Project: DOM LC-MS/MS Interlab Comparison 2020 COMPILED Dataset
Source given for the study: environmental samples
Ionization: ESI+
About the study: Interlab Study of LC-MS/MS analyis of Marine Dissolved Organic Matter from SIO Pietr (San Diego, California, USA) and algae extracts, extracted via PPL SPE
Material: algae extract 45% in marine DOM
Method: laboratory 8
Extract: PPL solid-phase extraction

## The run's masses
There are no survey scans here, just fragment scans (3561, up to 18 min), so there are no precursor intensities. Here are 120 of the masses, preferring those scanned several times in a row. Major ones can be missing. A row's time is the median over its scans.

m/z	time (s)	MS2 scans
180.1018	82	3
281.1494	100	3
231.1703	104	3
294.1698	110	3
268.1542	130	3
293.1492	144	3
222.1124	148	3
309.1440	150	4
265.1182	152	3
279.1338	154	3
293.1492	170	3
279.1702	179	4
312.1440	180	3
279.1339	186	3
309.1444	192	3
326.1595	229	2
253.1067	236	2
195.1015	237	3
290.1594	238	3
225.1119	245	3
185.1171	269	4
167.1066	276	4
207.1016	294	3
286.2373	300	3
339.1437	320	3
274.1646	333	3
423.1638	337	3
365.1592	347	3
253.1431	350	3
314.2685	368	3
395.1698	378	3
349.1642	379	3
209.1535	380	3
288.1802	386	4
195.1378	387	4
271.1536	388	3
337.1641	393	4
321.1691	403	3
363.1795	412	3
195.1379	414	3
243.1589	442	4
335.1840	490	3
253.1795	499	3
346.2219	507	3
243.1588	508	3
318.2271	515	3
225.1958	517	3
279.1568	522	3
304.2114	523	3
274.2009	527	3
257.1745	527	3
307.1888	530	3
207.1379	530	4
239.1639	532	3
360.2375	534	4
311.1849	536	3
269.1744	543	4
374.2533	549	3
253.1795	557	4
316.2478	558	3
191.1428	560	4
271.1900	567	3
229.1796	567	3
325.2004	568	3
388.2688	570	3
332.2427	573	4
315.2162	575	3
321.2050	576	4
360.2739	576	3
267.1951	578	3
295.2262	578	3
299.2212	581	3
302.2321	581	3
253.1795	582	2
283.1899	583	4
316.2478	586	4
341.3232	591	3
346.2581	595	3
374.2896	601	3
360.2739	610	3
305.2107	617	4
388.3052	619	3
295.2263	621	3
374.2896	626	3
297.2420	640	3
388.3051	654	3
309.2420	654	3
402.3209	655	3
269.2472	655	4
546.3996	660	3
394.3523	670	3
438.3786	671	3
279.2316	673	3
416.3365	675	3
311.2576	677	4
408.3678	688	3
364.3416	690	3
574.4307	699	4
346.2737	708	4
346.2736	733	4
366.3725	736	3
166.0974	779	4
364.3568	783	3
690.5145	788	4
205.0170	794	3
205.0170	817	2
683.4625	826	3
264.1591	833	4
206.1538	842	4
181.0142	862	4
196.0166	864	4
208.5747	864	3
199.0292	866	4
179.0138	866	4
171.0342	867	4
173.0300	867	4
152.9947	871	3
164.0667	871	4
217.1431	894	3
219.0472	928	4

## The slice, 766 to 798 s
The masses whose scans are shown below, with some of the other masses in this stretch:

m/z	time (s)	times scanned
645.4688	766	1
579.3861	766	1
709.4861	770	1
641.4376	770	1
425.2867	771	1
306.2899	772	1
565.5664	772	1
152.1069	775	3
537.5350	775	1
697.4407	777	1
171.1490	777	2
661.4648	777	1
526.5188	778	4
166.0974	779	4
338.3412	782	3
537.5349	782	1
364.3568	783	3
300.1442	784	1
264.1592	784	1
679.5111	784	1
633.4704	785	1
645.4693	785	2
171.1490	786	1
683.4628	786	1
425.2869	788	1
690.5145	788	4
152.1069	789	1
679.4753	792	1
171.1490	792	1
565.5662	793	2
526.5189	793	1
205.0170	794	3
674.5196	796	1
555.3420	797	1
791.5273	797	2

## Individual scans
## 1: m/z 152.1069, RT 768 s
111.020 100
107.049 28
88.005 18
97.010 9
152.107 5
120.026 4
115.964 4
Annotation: Tentative composition C9H14NO+. Some main peaks are unassigned, so the spectrum may be mixed.

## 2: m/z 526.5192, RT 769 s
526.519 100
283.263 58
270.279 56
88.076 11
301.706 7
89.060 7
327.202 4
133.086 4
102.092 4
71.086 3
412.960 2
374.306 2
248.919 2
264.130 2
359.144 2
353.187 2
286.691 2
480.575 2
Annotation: Tentative composition C33H68NO3+.
Peak assignments: 71.086 C5H11+; 88.076 C4H10NO+; 102.092 C5H12NO+; 270.279 C17H36NO+; 283.263 C18H35O2+; 526.519 C33H68NO3+ (precursor)

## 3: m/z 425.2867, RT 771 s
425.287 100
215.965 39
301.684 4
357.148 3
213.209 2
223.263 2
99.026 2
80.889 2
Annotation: Tentative composition C22H42NaO6+. This ion alone may not settle the call.

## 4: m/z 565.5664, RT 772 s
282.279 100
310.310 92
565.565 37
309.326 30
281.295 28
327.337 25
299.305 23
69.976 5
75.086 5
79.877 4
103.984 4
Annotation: [M+H]+ of C36H72N2O2; probably N-[2-(hexadecanoylamino)ethyl]octadecanamide, CCCCCCCCCCCCCCCCCC(=O)NCCNC(=O)CCCCCCCCCCCCCCC or a near isomer. Likely class: Fatty Acyls.
Peak assignments: 281.295 C18H37N2+; 282.279 C18H36NO+; 299.305 C18H39N2O+; 309.326 C20H41N2+; 310.310 C20H40NO+; 327.337 C20H43N2O+; 565.565 C36H73N2O2+ (precursor)

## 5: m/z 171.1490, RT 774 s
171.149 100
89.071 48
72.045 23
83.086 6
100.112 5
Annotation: Ion C9H19N2O+, likely [M+H]+ of C9H18N2O; structure open.
Ranked candidates for C9H18N2O [M+H]+: 0.28 3-Cyclohexyl-1,1-dimethylurea, CN(C)C(=O)NC1CCCCC1; 0.72 none of these
Peak assignments: 72.045 C3H6NO+ (loss of C6H13N); 83.086 C6H11+ (loss of C3H8N2O); 89.071 C3H9N2O+ (loss of C6H10); 100.112 C6H14N+ (loss of C3H5NO); 171.149 C9H19N2O+ (precursor)

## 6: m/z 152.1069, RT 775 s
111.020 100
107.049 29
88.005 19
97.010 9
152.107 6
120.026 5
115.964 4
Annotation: Tentative composition C9H14NO+. Some main peaks are unassigned, so the spectrum may be mixed.

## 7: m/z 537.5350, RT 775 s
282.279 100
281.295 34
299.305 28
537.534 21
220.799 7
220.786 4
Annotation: [M+H]+ of C34H68N2O2; probably N-[2-(hexadecanoylamino)ethyl]hexadecanamide, CCCCCCCCCCCCCCCC(=O)NCCNC(=O)CCCCCCCCCCCCCCC or a near isomer. Likely class: Fatty Acyls.
Peak assignments: 281.295 C18H37N2+; 282.279 C18H36NO+; 537.534 C34H69N2O2+ (precursor)

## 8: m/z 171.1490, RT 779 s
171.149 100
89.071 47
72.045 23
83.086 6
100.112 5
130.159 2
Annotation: Ion C9H19N2O+, likely [M+H]+ of C9H18N2O; structure open.
Ranked candidates for C9H18N2O [M+H]+: 0.28 3-Cyclohexyl-1,1-dimethylurea, CN(C)C(=O)NC1CCCCC1; 0.72 none of these
Peak assignments: 72.045 C3H6NO+ (loss of C6H13N); 83.086 C6H11+ (loss of C3H8N2O); 89.071 C3H9N2O+ (loss of C6H10); 100.112 C6H14N+ (loss of C3H5NO); 171.149 C9H19N2O+ (precursor)

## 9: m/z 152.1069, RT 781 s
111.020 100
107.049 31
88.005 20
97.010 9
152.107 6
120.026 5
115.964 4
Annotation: Tentative composition C9H14NO+. Some main peaks are unassigned, so the spectrum may be mixed.

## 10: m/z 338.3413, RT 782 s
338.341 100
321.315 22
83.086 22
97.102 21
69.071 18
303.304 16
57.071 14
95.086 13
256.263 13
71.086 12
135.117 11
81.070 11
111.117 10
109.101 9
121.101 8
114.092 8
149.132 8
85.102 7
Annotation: Ion C22H44NO+, likely [M+H]+ of C22H43NO; structure open. Likely class: Fatty Acyls.
Peak assignments: 57.071 C4H9+; 69.071 C5H9+; 71.086 C5H11+; 81.070 C6H9+; 83.086 C6H11+; 85.102 C6H13+; 95.086 C7H11+; 97.102 C7H13+; 109.101 C8H13+; 111.117 C8H15+; 114.092 C6H12NO+; 121.101 C9H13+; 135.117 C10H15+; 149.132 C11H17+; 256.263 C16H34NO+ (loss of C6H10); 303.304 C22H39+ (loss of H2O + NH3); 321.315 C22H41O+ (loss of NH3); 338.341 C22H44NO+ (precursor)

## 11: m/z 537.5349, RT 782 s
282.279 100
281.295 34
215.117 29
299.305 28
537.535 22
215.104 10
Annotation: [M+H]+ of C34H68N2O2; probably N-[2-(hexadecanoylamino)ethyl]hexadecanamide, CCCCCCCCCCCCCCCC(=O)NCCNC(=O)CCCCCCCCCCCCCCC or a near isomer. Likely class: Fatty Acyls.
Peak assignments: 281.295 C18H37N2+; 282.279 C18H36NO+; 299.305 C18H39N2O+; 537.535 C34H69N2O2+ (precursor)

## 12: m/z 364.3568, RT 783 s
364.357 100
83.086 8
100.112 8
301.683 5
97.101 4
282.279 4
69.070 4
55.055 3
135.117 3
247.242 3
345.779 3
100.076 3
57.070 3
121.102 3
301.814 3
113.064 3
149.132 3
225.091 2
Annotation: Tentative composition C24H46NO+.
Peak assignments: 55.055 C4H7+; 57.070 C4H9+; 69.070 C5H9+; 83.086 C6H11+; 97.101 C7H13+; 100.076 C5H10NO+; 100.112 C6H14N+; 121.102 C9H13+; 135.117 C10H15+; 149.132 C11H17+; 247.242 C18H31+; 282.279 C18H36NO+ (loss of C6H10); 364.357 C24H46NO+ (precursor)

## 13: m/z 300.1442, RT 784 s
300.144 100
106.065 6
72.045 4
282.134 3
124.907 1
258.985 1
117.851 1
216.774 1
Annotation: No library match. Ranked ion formulas (unconfirmed): C14H22NO6+ 0.90. If right, neutral C14H21NO6, [M+H]+. Under C14H22NO6+: fragments: 282.134 C14H20NO5+, 106.065 C7H8N+, 72.045 C3H6NO+. Mass differences fit H2O to 282.134.

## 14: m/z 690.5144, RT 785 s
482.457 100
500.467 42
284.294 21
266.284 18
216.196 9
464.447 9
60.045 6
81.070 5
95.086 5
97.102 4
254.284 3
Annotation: Likely the lipid HexCer 31:1;O4 (C37H71NO10, [M+H]+).
Peak assignments: 60.045 C2H6NO+; 81.070 C6H9+; 95.086 C7H11+; 216.196 C12H26NO2+; 266.284 C18H36N+; 284.294 C18H38NO+; 464.447 C30H58NO2+; 482.457 C30H60NO3+; 500.467 C30H62NO4+

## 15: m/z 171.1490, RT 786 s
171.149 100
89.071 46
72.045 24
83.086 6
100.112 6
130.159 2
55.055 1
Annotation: Ion C9H19N2O+, likely [M+H]+ of C9H18N2O; structure open.
Ranked candidates for C9H18N2O [M+H]+: 0.28 3-Cyclohexyl-1,1-dimethylurea, CN(C)C(=O)NC1CCCCC1; 0.72 none of these
Peak assignments: 72.045 C3H6NO+ (loss of C6H13N); 83.086 C6H11+ (loss of C3H8N2O); 89.071 C3H9N2O+ (loss of C6H10); 100.112 C6H14N+ (loss of C3H5NO); 171.149 C9H19N2O+ (precursor)

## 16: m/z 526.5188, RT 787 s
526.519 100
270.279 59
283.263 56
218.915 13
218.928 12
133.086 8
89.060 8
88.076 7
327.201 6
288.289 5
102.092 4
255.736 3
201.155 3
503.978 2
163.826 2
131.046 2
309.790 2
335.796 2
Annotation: Tentative composition C33H68NO3+. This spectrum alone may not be enough to confirm it.
Peak assignments: 88.076 C4H10NO+; 102.092 C5H12NO+; 270.279 C17H36NO+; 283.263 C18H35O2+; 526.519 C33H68NO3+ (precursor)

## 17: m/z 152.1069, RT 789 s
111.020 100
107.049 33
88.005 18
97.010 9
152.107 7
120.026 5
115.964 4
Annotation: Tentative composition C9H14NO+. Some main peaks are unassigned, so the spectrum may be mixed.

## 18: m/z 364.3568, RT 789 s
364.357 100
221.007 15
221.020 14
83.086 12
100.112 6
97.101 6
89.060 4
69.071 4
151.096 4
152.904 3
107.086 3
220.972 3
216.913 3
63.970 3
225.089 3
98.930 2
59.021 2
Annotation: Composition C24H46NO+; not identified further. This scan alone may not settle the call.

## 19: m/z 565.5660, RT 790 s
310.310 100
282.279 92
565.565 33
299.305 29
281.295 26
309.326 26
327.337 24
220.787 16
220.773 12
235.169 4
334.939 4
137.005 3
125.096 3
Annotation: [M+H]+ of C36H72N2O2; probably N-[2-(hexadecanoylamino)ethyl]octadecanamide, CCCCCCCCCCCCCCCCCC(=O)NCCNC(=O)CCCCCCCCCCCCCCC or a near isomer. Likely class: Fatty Acyls.
Peak assignments: 235.169 C15H23O2+; 281.295 C18H37N2+; 282.279 C18H36NO+; 299.305 C18H39N2O+; 310.310 C20H40NO+; 327.337 C20H43N2O+; 565.565 C36H73N2O2+ (precursor)

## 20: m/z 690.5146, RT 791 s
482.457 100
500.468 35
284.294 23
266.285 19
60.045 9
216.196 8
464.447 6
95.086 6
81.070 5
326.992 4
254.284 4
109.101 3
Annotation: Likely the lipid HexCer 31:1;O4 (C37H71NO10, [M+H]+).
Peak assignments: 60.045 C2H6NO+; 81.070 C6H9+; 95.086 C7H11+; 216.196 C12H26NO2+; 266.285 C18H36N+; 284.294 C18H38NO+; 464.447 C30H58NO2+; 482.457 C30H60NO3+; 500.468 C30H62NO4+

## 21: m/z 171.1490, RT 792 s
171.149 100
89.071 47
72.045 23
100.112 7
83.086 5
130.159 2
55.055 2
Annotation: Ion C9H19N2O+, likely [M+H]+ of C9H18N2O; structure open.
Ranked candidates for C9H18N2O [M+H]+: 0.28 3-Cyclohexyl-1,1-dimethylurea, CN(C)C(=O)NC1CCCCC1; 0.72 none of these
Peak assignments: 72.045 C3H6NO+ (loss of C6H13N); 83.086 C6H11+ (loss of C3H8N2O); 89.071 C3H9N2O+ (loss of C6H10); 100.112 C6H14N+ (loss of C3H5NO); 171.149 C9H19N2O+ (precursor)

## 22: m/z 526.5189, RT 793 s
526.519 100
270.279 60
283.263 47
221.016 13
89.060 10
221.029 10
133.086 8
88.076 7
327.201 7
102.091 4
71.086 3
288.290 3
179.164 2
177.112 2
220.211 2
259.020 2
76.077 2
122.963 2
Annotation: Tentative composition C33H68NO3+.
Peak assignments: 71.086 C5H11+; 88.076 C4H10NO+; 102.091 C5H12NO+; 270.279 C17H36NO+; 283.263 C18H35O2+; 288.290 C17H38NO2+; 526.519 C33H68NO3+ (precursor)

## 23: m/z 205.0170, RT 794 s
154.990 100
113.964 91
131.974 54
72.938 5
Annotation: Probably not a sample metabolite as such: iron adduct ion, FeC7H9N4+.

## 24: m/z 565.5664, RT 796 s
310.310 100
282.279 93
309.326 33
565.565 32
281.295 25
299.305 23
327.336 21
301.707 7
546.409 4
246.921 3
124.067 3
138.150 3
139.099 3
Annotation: [M+H]+ of C36H72N2O2; probably N-[2-(hexadecanoylamino)ethyl]octadecanamide, CCCCCCCCCCCCCCCCCC(=O)NCCNC(=O)CCCCCCCCCCCCCCC or a near isomer. Likely class: Fatty Acyls.
Peak assignments: 281.295 C18H37N2+; 282.279 C18H36NO+; 309.326 C20H41N2+; 310.310 C20H40NO+; 565.565 C36H73N2O2+ (precursor)

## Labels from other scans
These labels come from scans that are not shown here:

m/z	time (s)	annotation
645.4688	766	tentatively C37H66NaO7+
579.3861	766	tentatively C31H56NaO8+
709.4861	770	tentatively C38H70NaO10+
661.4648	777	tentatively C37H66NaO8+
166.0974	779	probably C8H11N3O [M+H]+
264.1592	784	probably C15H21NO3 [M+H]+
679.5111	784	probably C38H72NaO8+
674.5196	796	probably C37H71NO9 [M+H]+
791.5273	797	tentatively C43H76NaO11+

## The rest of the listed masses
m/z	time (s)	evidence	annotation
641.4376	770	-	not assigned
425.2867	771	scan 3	tentatively C22H42NaO6+
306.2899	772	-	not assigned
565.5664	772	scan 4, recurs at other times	likely N-[2-(hexadecanoylamino)ethyl]octadecanamide or an isomer, C36H72N2O2 [M+H]+, usually a lab contaminant (perhaps background, or a peak's tail)
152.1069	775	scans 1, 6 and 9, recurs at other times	tentatively C9H14NO+ (the spectrum may be mixed) (perhaps background, or a peak's tail)
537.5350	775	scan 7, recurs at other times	likely N-[2-(hexadecanoylamino)ethyl]hexadecanamide or an isomer, C34H68N2O2 [M+H]+, usually a lab contaminant (perhaps background, or a peak's tail)
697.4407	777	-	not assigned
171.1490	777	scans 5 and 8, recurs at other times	probably C9H18N2O [M+H]+ (perhaps background, or a peak's tail)
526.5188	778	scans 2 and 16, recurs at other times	tentatively C33H68NO3+ (perhaps background, or a peak's tail)
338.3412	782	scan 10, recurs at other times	probably C22H43NO [M+H]+ (perhaps background, or a peak's tail)
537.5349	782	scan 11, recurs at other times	likely N-[2-(hexadecanoylamino)ethyl]hexadecanamide or an isomer, C34H68N2O2 [M+H]+, usually a lab contaminant (perhaps background, or a peak's tail)
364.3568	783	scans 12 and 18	tentatively C24H46NO+
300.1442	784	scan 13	not assigned
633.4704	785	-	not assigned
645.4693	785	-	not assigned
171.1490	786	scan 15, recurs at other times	probably C9H18N2O [M+H]+ (perhaps background, or a peak's tail)
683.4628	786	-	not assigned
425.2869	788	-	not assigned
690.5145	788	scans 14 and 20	likely HexCer 31:1;O4, C37H71NO10 [M+H]+
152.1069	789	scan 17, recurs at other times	tentatively C9H14NO+ (the spectrum may be mixed) (perhaps background, or a peak's tail)
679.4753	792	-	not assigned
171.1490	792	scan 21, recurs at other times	probably C9H18N2O [M+H]+ (perhaps background, or a peak's tail)
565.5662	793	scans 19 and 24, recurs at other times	likely N-[2-(hexadecanoylamino)ethyl]octadecanamide or an isomer, C36H72N2O2 [M+H]+, usually a lab contaminant (perhaps background, or a peak's tail)
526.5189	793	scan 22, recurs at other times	tentatively C33H68NO3+ (perhaps background, or a peak's tail)
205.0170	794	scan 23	probably an iron adduct ion
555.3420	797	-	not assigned